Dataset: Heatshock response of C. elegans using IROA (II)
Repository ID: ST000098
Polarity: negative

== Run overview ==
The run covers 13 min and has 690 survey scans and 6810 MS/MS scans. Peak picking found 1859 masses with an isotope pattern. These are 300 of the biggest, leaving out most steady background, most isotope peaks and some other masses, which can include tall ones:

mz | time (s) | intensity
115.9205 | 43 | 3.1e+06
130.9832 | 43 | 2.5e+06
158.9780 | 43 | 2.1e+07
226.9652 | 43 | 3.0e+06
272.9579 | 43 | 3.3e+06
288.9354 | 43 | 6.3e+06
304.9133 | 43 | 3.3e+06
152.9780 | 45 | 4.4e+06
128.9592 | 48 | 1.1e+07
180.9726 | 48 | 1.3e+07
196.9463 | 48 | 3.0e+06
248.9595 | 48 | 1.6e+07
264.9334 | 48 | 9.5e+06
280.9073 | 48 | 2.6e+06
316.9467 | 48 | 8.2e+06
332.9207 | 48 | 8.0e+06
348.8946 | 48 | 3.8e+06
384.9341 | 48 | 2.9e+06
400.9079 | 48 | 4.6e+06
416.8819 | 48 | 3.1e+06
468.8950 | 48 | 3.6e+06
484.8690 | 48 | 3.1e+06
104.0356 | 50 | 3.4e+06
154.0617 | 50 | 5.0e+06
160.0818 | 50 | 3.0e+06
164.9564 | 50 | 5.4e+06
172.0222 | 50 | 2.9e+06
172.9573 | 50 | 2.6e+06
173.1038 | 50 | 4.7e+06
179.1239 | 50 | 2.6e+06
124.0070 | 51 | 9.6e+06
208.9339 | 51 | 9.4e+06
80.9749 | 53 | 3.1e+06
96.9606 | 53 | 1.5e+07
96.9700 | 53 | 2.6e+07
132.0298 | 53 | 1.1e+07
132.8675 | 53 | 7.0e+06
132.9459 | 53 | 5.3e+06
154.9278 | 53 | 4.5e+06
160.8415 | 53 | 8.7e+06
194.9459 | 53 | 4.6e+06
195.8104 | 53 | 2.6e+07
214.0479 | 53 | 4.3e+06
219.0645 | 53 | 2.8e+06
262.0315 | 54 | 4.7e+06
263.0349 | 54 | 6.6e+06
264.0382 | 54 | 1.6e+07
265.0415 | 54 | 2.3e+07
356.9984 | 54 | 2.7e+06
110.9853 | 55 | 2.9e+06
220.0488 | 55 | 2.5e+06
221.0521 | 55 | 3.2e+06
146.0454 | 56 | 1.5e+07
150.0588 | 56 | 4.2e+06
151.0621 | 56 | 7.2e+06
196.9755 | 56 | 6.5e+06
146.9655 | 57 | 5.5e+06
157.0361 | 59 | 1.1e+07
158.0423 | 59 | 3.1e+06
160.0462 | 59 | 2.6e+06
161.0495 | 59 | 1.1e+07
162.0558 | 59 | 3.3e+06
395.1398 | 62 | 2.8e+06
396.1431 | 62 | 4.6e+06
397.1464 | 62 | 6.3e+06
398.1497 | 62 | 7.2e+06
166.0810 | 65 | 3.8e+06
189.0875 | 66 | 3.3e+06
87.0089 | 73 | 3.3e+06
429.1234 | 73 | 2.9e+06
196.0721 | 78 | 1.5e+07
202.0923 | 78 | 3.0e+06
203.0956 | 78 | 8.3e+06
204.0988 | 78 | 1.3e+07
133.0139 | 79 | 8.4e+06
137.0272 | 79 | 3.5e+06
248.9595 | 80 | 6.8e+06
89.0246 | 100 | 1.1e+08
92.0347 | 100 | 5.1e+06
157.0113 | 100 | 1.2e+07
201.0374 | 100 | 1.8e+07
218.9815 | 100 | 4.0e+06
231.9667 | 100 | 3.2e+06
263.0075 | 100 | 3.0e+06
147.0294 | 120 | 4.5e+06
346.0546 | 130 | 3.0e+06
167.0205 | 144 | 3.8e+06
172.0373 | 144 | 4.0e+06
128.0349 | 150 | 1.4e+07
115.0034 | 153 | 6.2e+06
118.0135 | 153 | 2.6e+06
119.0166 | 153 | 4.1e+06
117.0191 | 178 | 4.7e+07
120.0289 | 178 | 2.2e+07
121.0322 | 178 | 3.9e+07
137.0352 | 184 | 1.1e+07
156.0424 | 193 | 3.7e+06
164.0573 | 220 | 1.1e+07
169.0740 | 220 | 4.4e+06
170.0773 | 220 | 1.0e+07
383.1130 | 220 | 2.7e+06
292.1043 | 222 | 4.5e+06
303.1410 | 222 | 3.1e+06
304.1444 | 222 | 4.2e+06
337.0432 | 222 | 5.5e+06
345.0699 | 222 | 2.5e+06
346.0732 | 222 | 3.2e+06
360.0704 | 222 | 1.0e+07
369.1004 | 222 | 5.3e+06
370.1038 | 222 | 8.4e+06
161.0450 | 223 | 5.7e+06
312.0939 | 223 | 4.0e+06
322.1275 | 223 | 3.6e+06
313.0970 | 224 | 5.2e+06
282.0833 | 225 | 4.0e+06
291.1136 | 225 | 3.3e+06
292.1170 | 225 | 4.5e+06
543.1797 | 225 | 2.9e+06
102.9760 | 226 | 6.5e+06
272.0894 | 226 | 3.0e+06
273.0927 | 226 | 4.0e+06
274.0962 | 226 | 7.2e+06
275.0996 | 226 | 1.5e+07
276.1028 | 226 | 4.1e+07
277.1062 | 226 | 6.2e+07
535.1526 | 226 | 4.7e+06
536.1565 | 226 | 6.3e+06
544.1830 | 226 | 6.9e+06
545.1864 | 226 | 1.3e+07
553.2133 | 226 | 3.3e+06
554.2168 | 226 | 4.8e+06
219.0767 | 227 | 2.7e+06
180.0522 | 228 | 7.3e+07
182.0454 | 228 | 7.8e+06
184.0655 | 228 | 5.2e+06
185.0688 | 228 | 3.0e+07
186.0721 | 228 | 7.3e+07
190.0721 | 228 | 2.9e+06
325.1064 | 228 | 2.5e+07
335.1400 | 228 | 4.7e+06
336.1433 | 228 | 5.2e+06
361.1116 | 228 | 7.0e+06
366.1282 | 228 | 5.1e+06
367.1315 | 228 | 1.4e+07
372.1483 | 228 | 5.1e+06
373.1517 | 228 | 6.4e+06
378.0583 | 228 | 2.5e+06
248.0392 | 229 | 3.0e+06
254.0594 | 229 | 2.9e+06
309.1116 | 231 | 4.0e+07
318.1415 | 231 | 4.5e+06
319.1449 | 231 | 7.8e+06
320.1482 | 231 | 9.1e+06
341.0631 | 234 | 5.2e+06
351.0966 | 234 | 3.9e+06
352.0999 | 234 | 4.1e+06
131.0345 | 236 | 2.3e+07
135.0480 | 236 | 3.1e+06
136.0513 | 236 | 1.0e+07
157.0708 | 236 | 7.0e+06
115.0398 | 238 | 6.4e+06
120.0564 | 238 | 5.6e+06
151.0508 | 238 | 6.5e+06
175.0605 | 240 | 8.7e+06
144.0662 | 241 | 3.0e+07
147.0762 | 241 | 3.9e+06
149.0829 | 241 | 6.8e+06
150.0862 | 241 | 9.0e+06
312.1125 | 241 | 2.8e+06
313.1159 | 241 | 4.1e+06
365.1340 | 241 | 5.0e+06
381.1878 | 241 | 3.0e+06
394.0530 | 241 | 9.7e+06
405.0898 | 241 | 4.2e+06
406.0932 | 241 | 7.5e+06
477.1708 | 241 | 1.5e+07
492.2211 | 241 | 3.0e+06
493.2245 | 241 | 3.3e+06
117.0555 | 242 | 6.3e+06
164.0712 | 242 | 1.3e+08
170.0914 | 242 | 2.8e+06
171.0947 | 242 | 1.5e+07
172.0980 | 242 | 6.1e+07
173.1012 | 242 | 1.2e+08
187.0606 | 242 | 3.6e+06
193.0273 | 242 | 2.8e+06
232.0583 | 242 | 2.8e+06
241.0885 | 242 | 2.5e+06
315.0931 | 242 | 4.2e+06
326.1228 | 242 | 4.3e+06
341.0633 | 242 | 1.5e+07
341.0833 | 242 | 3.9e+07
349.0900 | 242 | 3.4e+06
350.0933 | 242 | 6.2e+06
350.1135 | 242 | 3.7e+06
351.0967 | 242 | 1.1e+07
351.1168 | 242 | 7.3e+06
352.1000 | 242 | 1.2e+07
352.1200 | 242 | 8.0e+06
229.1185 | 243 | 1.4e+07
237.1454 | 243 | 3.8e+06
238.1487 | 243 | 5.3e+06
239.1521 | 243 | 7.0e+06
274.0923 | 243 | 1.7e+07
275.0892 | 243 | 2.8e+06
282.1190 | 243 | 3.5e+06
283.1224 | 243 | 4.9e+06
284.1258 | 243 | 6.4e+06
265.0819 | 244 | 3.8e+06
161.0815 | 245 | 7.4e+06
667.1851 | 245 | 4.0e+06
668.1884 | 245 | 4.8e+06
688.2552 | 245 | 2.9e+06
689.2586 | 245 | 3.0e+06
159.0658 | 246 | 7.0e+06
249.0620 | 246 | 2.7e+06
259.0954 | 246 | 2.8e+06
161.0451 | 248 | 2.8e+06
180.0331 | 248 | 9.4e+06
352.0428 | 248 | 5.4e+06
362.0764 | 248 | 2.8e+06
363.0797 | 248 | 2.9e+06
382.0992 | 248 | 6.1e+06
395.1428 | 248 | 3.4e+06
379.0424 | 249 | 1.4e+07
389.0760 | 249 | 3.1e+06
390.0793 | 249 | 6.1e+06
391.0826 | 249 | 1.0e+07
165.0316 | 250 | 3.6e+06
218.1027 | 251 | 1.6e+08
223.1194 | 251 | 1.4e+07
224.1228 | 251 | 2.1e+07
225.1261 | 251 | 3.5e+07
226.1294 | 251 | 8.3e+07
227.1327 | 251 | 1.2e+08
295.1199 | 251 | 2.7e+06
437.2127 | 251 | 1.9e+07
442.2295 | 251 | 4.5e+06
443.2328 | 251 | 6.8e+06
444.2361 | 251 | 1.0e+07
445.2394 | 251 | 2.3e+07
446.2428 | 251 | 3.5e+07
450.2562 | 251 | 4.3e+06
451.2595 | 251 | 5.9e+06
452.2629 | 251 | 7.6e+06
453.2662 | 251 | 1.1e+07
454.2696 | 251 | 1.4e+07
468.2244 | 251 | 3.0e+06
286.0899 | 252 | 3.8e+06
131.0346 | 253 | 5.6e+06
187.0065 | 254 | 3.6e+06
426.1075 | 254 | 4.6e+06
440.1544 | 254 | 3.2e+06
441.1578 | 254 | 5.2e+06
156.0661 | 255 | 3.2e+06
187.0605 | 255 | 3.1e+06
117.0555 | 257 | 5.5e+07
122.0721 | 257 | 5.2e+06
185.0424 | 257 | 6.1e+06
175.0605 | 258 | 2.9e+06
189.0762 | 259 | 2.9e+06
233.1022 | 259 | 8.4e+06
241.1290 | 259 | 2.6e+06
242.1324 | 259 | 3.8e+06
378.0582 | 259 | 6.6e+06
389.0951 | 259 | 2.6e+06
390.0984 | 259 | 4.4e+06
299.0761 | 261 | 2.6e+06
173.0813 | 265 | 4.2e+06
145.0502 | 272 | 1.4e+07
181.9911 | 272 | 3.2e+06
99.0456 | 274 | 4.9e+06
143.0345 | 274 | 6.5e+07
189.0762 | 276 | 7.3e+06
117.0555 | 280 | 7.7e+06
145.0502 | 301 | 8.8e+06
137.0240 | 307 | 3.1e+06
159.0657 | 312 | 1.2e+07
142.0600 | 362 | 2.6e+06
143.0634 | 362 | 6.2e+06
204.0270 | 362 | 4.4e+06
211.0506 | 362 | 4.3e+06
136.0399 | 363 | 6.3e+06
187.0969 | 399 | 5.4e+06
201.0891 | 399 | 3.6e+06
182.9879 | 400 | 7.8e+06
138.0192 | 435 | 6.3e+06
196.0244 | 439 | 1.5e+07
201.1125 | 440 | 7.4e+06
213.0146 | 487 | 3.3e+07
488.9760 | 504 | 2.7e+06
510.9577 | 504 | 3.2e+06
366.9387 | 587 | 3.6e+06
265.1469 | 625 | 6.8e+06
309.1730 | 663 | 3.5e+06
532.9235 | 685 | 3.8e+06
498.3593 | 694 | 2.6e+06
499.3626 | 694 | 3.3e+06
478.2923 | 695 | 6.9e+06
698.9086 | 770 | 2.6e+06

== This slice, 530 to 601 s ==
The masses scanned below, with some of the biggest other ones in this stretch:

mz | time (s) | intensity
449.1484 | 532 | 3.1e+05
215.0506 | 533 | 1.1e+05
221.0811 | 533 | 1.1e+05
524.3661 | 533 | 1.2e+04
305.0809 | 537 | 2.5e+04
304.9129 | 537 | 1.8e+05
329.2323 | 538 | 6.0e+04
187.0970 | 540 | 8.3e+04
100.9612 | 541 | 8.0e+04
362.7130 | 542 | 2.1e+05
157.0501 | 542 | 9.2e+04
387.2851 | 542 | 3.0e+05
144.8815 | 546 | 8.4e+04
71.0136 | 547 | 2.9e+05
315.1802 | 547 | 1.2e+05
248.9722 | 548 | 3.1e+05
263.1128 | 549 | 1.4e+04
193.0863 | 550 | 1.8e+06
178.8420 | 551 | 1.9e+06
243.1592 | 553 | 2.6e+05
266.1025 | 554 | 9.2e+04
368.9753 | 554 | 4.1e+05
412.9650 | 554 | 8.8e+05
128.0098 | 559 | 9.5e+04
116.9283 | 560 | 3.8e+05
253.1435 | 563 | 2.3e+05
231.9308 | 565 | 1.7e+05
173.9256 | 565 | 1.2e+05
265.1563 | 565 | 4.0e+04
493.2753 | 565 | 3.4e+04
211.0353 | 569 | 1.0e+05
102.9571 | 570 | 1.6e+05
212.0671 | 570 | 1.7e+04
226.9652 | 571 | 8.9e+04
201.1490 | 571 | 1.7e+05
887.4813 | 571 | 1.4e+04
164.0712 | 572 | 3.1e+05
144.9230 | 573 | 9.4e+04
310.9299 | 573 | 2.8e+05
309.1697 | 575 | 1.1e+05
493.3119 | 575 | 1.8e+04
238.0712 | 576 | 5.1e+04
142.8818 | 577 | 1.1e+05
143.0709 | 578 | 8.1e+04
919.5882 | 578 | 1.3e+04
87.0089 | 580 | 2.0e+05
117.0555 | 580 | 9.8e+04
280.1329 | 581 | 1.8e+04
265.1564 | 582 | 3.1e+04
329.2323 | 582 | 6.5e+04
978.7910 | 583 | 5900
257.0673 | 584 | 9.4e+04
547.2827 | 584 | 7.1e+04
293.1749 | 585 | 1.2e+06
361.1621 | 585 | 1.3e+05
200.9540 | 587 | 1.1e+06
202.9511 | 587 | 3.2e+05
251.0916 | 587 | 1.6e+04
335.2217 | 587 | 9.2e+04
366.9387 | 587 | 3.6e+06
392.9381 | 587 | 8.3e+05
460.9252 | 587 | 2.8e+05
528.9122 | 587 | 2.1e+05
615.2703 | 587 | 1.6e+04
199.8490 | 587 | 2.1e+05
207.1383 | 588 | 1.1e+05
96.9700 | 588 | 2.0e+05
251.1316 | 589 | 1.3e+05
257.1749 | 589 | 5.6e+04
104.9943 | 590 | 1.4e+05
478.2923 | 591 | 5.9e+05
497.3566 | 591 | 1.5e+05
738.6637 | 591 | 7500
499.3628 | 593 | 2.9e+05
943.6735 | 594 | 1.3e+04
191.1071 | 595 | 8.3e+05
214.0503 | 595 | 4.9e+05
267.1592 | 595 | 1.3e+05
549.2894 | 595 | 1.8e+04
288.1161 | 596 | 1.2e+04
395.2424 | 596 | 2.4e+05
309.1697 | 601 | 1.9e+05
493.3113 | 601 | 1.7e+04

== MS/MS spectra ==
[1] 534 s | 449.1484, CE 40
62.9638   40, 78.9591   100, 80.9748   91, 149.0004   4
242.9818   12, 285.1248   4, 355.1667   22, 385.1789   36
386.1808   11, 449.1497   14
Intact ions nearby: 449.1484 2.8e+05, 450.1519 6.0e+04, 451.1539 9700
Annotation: Likely formula C19H32O8P2 ([M-H]-, ion C19H31O8P2-). Estimated probability 0.72.
Peak formulas, by exact mass: 449.1497 C19H31O8P2- precursor; 355.1667 C18H28O5P- (CH3O3P lost); 242.9818 C5H9O7P2-; 149.0004 C4H6O4P-; 80.9748 H2O3P-; 78.9591 O3P-

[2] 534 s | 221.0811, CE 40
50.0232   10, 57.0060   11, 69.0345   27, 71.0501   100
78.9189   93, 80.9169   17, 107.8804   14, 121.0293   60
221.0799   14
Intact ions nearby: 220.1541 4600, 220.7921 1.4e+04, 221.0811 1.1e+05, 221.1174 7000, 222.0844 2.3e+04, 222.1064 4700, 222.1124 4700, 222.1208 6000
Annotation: Tentatively Monobutyl phthalate, CCCCOC(=O)c1ccccc1C(=O)O or a related isomer (C12H14O4, [M-H]-). Estimated probability 0.62. Class: Benzene and substituted derivatives.
Structure candidates for C12H14O4 [M-H]-, most likely first: Monobutyl phthalate, CCCCOC(=O)c1ccccc1C(=O)O 46%; other 54%
Peak formulas, by exact mass: 221.0799 C12H13O4- precursor; 121.0293 C7H5O2-; 71.0501 C4H7O-; 69.0345 C4H5O-

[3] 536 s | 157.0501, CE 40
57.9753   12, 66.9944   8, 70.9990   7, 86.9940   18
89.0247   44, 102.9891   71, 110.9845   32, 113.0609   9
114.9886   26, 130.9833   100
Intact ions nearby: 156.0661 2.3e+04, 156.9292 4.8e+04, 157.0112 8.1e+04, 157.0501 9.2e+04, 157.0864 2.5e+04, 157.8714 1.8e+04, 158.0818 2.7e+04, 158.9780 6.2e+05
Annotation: Tentative composition C7H9O4-. Much of the strong signal is not assigned to this ion. The spectrum may be mixed.

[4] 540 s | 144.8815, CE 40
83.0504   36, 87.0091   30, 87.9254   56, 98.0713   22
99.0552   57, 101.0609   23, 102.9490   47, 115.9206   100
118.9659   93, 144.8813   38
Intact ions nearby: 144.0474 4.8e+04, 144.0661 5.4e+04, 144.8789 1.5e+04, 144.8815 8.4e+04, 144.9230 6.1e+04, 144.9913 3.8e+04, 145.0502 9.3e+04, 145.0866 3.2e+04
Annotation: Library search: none. Formula: undetermined. The spectrum may be mixed.

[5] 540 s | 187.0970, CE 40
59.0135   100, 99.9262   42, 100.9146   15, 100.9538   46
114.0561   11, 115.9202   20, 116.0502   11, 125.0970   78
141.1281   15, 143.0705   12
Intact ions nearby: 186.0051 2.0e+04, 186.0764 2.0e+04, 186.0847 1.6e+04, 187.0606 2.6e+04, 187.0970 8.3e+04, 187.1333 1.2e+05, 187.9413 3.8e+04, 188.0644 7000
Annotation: Ion formula C9H15O4-; adduct and structure open. Estimated probability 1.00.
Peak formulas, by exact mass: 143.0705 C7H11O3- (C2H4O lost); 125.0970 C8H13O- (CH2O3 lost); 59.0135 C2H3O2-

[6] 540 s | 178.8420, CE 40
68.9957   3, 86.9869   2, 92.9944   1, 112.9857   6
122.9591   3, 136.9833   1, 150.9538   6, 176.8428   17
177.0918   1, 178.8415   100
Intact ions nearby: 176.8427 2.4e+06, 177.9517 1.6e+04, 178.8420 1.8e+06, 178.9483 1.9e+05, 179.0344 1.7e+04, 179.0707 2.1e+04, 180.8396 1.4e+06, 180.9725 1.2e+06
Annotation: Reads as inorganic or metal-containing ion. Estimated probability 0.80.

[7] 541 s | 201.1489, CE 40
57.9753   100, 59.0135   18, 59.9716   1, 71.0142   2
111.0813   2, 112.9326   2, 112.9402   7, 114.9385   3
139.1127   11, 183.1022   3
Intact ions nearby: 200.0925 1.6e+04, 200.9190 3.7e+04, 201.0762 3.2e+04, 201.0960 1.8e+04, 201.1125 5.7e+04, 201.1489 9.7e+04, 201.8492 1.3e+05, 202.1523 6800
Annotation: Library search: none. Formula: undetermined. The spectrum may be mixed.

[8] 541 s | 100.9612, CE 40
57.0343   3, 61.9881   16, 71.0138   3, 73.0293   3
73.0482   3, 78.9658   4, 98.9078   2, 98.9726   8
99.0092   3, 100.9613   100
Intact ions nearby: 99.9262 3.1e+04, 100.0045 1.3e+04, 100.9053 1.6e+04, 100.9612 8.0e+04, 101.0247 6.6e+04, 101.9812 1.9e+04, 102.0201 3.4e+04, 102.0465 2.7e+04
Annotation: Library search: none. Formula: undetermined. The spectrum may be mixed.

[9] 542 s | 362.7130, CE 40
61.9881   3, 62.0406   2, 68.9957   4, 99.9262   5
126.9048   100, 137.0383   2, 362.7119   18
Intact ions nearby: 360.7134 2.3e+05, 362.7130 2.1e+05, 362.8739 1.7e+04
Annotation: Reads as inorganic or metal-containing ion. Estimated probability 0.80.

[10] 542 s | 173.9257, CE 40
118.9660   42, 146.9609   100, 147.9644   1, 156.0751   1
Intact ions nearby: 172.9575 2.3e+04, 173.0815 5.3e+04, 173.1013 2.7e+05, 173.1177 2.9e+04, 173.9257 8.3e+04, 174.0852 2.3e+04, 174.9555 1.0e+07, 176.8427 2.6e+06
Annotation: Reads as inorganic or metal-containing ion. Estimated probability 0.80.

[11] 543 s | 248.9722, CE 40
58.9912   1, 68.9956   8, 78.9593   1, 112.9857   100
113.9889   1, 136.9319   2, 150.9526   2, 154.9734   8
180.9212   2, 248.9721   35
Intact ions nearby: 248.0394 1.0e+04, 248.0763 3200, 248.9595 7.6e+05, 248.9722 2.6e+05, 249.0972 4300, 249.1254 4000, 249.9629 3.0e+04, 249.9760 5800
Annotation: Reads as inorganic or metal-containing ion. A better scan would help confirm this. Estimated probability 0.78. The spectrum may be mixed.

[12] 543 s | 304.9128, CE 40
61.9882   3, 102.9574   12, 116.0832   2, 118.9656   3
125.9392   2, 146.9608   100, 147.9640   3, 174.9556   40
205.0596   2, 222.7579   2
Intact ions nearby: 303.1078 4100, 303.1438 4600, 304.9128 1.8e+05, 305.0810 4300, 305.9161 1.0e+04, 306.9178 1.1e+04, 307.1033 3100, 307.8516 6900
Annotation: Reads as inorganic or metal-containing ion. Estimated probability 0.80.

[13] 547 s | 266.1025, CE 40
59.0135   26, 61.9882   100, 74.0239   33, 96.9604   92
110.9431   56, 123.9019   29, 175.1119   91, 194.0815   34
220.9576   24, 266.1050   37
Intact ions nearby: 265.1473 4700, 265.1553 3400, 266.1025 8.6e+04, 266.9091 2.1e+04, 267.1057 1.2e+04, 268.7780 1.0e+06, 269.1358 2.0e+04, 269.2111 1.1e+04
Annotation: Ion formula C13H16NO5-; adduct and structure open. Estimated probability 0.97.
Peak formulas, by exact mass: 266.1050 C13H16NO5- precursor; 194.0815 C10H12NO3- (C3H4O2 lost); 175.1119 C12H15O- (CHNO4 lost); 74.0239 C2H4NO2-; 59.0135 C2H3O2-

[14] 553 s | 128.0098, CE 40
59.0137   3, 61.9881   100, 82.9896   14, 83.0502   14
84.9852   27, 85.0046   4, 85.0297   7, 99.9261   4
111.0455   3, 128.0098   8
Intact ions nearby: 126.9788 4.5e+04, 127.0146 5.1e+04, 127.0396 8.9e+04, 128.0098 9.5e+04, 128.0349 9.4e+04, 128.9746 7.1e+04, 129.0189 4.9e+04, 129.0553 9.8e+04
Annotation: Ion formula C3H2N3O3-; adduct and structure open. Estimated probability 0.98.
Peak formulas, by exact mass: 128.0098 C3H2N3O3- precursor; 85.0046 C2HN2O2- (HNCO lost)

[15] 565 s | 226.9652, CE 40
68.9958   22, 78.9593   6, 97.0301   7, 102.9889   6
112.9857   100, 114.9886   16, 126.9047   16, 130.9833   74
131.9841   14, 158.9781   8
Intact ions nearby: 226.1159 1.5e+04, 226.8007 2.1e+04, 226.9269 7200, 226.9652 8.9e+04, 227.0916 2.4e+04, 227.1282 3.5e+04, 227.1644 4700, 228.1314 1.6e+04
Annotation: Reads as inorganic or metal-containing ion. Estimated probability 0.80. The spectrum may be mixed.

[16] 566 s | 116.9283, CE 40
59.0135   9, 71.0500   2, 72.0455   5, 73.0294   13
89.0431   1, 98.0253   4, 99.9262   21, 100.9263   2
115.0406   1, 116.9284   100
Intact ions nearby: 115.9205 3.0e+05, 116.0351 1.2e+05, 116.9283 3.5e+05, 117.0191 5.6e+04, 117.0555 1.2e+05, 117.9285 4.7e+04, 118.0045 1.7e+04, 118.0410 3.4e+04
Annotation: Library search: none. Formula: undetermined.

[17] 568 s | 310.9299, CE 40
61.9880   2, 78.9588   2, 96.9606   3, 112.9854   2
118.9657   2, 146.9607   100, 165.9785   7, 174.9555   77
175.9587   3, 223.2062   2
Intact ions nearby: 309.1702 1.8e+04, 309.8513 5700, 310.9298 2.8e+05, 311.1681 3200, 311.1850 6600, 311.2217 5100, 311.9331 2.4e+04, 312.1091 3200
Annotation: Reads as inorganic or metal-containing ion. Estimated probability 0.80.

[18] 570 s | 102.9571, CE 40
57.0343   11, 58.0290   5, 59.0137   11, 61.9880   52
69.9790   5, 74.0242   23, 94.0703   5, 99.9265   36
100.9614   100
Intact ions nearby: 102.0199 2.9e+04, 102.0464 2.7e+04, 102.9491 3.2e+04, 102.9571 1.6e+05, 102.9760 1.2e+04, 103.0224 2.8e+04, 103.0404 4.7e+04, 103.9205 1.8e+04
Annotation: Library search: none. Formula: undetermined.

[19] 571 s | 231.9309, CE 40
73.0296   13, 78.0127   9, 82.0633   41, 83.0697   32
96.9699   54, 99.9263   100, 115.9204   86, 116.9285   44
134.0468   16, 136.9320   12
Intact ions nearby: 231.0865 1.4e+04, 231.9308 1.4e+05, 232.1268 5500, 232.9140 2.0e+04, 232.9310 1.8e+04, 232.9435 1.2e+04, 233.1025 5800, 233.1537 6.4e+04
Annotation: Reads as inorganic or metal-containing ion. Estimated probability 0.80.

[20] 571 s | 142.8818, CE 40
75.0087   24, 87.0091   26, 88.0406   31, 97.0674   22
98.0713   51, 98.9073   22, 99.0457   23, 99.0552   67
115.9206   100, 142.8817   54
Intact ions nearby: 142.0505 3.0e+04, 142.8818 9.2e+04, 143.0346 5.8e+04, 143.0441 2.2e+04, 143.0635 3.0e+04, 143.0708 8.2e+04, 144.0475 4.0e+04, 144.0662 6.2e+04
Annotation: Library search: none. Formula: undetermined. The spectrum may be mixed.

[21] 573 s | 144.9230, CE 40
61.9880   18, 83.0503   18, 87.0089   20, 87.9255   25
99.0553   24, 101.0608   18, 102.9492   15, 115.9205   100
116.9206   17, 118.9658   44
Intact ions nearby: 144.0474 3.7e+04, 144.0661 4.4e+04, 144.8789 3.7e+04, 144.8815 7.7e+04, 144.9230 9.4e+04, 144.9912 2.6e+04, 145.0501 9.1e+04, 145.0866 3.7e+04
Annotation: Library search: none. Formula: undetermined. The spectrum may be mixed.

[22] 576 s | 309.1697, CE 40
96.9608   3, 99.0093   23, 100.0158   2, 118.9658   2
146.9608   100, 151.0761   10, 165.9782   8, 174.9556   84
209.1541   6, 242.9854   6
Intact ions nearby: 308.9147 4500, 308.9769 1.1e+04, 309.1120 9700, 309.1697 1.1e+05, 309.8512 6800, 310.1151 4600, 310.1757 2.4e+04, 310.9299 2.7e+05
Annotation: Tentative composition C17H25O5-. Much of the strong signal is not assigned to this ion.

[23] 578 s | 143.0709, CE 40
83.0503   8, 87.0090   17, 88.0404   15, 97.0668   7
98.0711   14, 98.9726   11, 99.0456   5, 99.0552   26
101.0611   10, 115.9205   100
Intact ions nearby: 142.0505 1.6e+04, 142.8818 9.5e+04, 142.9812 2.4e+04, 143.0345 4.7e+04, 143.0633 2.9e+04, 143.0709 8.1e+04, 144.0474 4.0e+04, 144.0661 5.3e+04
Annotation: Ion formula C7H11O3-; adduct and structure open. Much of the strong signal is not assigned to this ion. The spectrum may be mixed.

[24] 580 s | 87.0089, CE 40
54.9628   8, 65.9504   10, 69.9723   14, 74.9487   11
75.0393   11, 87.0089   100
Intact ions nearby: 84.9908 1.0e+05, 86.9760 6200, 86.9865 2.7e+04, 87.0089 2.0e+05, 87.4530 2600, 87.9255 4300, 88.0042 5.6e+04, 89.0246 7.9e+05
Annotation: Reads as inorganic or metal-containing ion. Estimated probability 0.65.

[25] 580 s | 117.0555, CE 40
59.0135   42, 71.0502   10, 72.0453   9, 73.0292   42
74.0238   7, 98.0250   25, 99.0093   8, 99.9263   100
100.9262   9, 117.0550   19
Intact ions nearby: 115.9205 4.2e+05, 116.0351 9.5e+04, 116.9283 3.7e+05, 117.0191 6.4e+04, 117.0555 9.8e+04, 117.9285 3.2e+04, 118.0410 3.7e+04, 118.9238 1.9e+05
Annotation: Ion formula C5H9O3-; adduct and structure open. The spectrum may be mixed.

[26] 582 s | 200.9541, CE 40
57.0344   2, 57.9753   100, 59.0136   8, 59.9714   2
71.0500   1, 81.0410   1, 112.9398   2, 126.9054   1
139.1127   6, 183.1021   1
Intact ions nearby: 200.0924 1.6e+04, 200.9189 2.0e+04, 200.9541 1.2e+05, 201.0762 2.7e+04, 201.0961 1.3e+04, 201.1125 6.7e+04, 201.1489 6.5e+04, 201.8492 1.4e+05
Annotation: Reads as inorganic or metal-containing ion. Estimated probability 0.80. The spectrum may be mixed.

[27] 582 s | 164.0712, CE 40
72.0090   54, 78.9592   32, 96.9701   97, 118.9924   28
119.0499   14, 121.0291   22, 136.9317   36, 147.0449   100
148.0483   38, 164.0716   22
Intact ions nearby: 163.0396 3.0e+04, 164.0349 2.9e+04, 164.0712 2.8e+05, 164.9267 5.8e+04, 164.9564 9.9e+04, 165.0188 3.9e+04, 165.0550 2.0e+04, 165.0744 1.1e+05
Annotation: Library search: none. Formula: undetermined. Neutral losses: NH3 to 147.0449, CH3NO to 119.0499.

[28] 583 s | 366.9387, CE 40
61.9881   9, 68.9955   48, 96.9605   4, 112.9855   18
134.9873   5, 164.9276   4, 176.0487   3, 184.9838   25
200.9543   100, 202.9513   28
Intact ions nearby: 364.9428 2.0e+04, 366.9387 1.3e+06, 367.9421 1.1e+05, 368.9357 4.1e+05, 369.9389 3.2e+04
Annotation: Reads as inorganic or metal-containing ion. Estimated probability 0.80.

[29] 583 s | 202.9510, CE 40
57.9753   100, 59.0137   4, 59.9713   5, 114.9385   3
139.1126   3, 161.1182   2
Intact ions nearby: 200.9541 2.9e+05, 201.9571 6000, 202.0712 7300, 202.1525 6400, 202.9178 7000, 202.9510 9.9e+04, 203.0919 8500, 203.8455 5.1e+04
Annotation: Reads as inorganic or metal-containing ion. Estimated probability 0.80.

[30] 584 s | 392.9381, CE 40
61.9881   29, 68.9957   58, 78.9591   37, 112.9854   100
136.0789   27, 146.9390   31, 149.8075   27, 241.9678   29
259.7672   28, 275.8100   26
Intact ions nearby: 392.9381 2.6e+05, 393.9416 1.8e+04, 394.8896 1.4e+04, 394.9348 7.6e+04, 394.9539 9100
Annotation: Reads as inorganic or metal-containing ion. Estimated probability 0.65.

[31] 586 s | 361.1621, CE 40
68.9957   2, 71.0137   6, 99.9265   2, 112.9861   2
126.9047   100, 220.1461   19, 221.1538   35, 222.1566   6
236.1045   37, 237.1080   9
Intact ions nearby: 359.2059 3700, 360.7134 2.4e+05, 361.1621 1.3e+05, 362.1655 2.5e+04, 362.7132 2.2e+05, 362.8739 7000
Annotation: Ion formula C18H26NaO6-; adduct and structure open. This ion alone may not settle the call. The spectrum may be mixed.

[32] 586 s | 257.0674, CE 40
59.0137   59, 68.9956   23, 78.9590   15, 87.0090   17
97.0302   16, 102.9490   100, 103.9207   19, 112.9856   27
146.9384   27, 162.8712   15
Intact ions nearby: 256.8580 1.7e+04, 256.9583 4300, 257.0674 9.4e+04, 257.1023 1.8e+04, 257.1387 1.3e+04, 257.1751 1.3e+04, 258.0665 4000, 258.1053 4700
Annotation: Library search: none. Formula: undetermined.

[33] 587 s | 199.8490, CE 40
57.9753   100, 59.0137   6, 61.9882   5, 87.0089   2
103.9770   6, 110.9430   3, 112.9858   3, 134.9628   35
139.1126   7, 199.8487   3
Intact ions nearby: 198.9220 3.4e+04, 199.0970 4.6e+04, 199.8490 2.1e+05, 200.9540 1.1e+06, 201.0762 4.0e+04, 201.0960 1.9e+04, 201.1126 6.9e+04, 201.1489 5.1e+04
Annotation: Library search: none. Formula: undetermined.

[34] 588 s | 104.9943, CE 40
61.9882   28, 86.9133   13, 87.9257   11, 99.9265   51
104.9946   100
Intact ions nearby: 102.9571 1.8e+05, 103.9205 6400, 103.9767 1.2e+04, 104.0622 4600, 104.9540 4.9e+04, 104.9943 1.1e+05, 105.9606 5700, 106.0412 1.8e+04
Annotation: Reads as inorganic or metal-containing ion. Estimated probability 0.65.

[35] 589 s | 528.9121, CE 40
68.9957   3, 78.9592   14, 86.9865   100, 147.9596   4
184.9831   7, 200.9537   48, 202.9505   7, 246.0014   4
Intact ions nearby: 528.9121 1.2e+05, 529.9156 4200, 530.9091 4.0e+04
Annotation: Reads as inorganic or metal-containing ion. Estimated probability 0.80.

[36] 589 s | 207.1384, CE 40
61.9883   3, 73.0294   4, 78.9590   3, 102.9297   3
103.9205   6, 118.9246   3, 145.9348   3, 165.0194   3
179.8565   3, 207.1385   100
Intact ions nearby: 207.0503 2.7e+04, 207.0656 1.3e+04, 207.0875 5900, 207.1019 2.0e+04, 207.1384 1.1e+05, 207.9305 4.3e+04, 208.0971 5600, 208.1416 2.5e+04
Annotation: Tentative composition C13H19O2-. A better scan would help confirm this. The spectrum may be mixed.

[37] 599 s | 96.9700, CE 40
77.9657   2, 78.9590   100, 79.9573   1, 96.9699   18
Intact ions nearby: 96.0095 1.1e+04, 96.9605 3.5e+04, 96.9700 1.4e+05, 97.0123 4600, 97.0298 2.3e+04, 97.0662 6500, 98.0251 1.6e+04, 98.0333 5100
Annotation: Tentative composition CH2ClO3-. Estimated probability 0.59.
Peak formulas, by exact mass: 96.9699 CH2ClO3- precursor; 78.9590 CClO2- (H2O lost)

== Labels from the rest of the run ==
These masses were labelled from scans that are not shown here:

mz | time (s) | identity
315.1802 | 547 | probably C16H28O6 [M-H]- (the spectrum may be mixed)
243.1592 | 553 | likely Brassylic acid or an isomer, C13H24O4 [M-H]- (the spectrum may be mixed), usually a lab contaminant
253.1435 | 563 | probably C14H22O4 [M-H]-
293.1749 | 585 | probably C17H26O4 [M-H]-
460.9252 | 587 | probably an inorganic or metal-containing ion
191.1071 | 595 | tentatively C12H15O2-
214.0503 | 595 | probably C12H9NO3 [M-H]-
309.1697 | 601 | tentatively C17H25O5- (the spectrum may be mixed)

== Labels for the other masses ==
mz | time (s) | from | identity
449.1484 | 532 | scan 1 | probably C19H32O8P2 [M-H]-
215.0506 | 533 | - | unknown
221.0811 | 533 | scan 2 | tentatively Monobutyl phthalate or an isomer, C12H14O4 [M-H]-, usually a lab contaminant
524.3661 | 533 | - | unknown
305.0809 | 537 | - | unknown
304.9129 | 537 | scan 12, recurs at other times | probably an inorganic or metal-containing ion (perhaps background, or a peak's tail)
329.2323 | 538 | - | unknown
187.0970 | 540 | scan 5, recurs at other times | C9H15O4- (perhaps background, or a peak's tail)
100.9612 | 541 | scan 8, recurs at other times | unknown (perhaps background, or a peak's tail)
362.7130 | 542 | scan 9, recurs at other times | probably an inorganic or metal-containing ion (perhaps background, or a peak's tail)
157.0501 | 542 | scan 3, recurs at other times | tentatively C7H9O4- (the spectrum may be mixed) (perhaps background, or a peak's tail)
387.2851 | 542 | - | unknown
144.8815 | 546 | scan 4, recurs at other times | unknown (perhaps background, or a peak's tail)
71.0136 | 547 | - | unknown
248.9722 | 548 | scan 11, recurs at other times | probably an inorganic or metal-containing ion (perhaps background, or a peak's tail)
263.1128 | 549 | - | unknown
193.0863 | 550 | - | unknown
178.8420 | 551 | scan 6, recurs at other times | probably an inorganic or metal-containing ion (perhaps background, or a peak's tail)
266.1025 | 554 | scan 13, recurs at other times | C13H16NO5- (perhaps background, or a peak's tail)
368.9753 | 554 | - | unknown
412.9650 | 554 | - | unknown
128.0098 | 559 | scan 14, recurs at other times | C3H2N3O3- (perhaps background, or a peak's tail)
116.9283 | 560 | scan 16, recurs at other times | unknown (perhaps background, or a peak's tail)
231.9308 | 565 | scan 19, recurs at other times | probably an inorganic or metal-containing ion (perhaps background, or a peak's tail)
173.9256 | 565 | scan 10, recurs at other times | probably an inorganic or metal-containing ion (perhaps background, or a peak's tail)
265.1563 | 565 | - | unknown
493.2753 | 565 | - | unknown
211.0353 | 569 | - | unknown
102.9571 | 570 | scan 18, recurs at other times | unknown (perhaps background, or a peak's tail)
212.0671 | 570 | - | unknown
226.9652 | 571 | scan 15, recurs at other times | probably an inorganic or metal-containing ion (perhaps background, or a peak's tail)
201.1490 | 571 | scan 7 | unknown
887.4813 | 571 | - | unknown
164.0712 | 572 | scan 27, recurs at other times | unknown (perhaps background, or a peak's tail)
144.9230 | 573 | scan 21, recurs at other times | unknown (perhaps background, or a peak's tail)
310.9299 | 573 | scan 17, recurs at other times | probably an inorganic or metal-containing ion (perhaps background, or a peak's tail)
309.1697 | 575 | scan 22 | tentatively C17H25O5- (the spectrum may be mixed)
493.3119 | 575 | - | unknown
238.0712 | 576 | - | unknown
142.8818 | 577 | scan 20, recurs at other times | unknown (perhaps background, or a peak's tail)
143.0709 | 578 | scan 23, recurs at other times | probably C7H11O3- (the spectrum may be mixed) (perhaps background, or a peak's tail)
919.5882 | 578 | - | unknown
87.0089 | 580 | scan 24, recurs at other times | probably an inorganic or metal-containing ion (perhaps background, or a peak's tail)
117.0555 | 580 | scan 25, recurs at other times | probably C5H9O3- (the spectrum may be mixed) (perhaps background, or a peak's tail)
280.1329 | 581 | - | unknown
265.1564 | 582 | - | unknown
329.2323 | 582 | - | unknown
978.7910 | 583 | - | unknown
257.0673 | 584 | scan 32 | unknown
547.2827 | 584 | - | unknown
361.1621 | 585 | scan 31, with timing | probably [M-H+HCOONa]- of the molecule that gives 293.1749 (C17H26O4)
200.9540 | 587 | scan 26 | probably an inorganic or metal-containing ion
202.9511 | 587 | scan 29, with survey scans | probably an isotope peak of 200.9540
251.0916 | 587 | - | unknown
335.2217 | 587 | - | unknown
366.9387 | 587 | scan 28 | probably an inorganic or metal-containing ion
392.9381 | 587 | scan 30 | probably an inorganic or metal-containing ion
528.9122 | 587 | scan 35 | probably an inorganic or metal-containing ion
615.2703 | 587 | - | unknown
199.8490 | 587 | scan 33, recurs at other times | unknown (perhaps background, or a peak's tail)
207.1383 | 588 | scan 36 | tentatively C13H19O2- (the spectrum may be mixed)
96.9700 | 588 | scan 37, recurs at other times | tentatively CH2ClO3- (perhaps background, or a peak's tail)
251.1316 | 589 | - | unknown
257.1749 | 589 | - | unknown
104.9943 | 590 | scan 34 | probably an inorganic or metal-containing ion
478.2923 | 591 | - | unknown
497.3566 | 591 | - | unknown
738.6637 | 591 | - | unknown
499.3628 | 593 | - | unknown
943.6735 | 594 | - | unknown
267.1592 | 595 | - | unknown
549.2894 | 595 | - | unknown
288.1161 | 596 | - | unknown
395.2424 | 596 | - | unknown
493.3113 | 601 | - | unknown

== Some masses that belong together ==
- At 585 s, 2 masses probably come from one molecule, C17H26O4: 293.1749 [M-H]- and 361.1621 [M-H+HCOONa]-.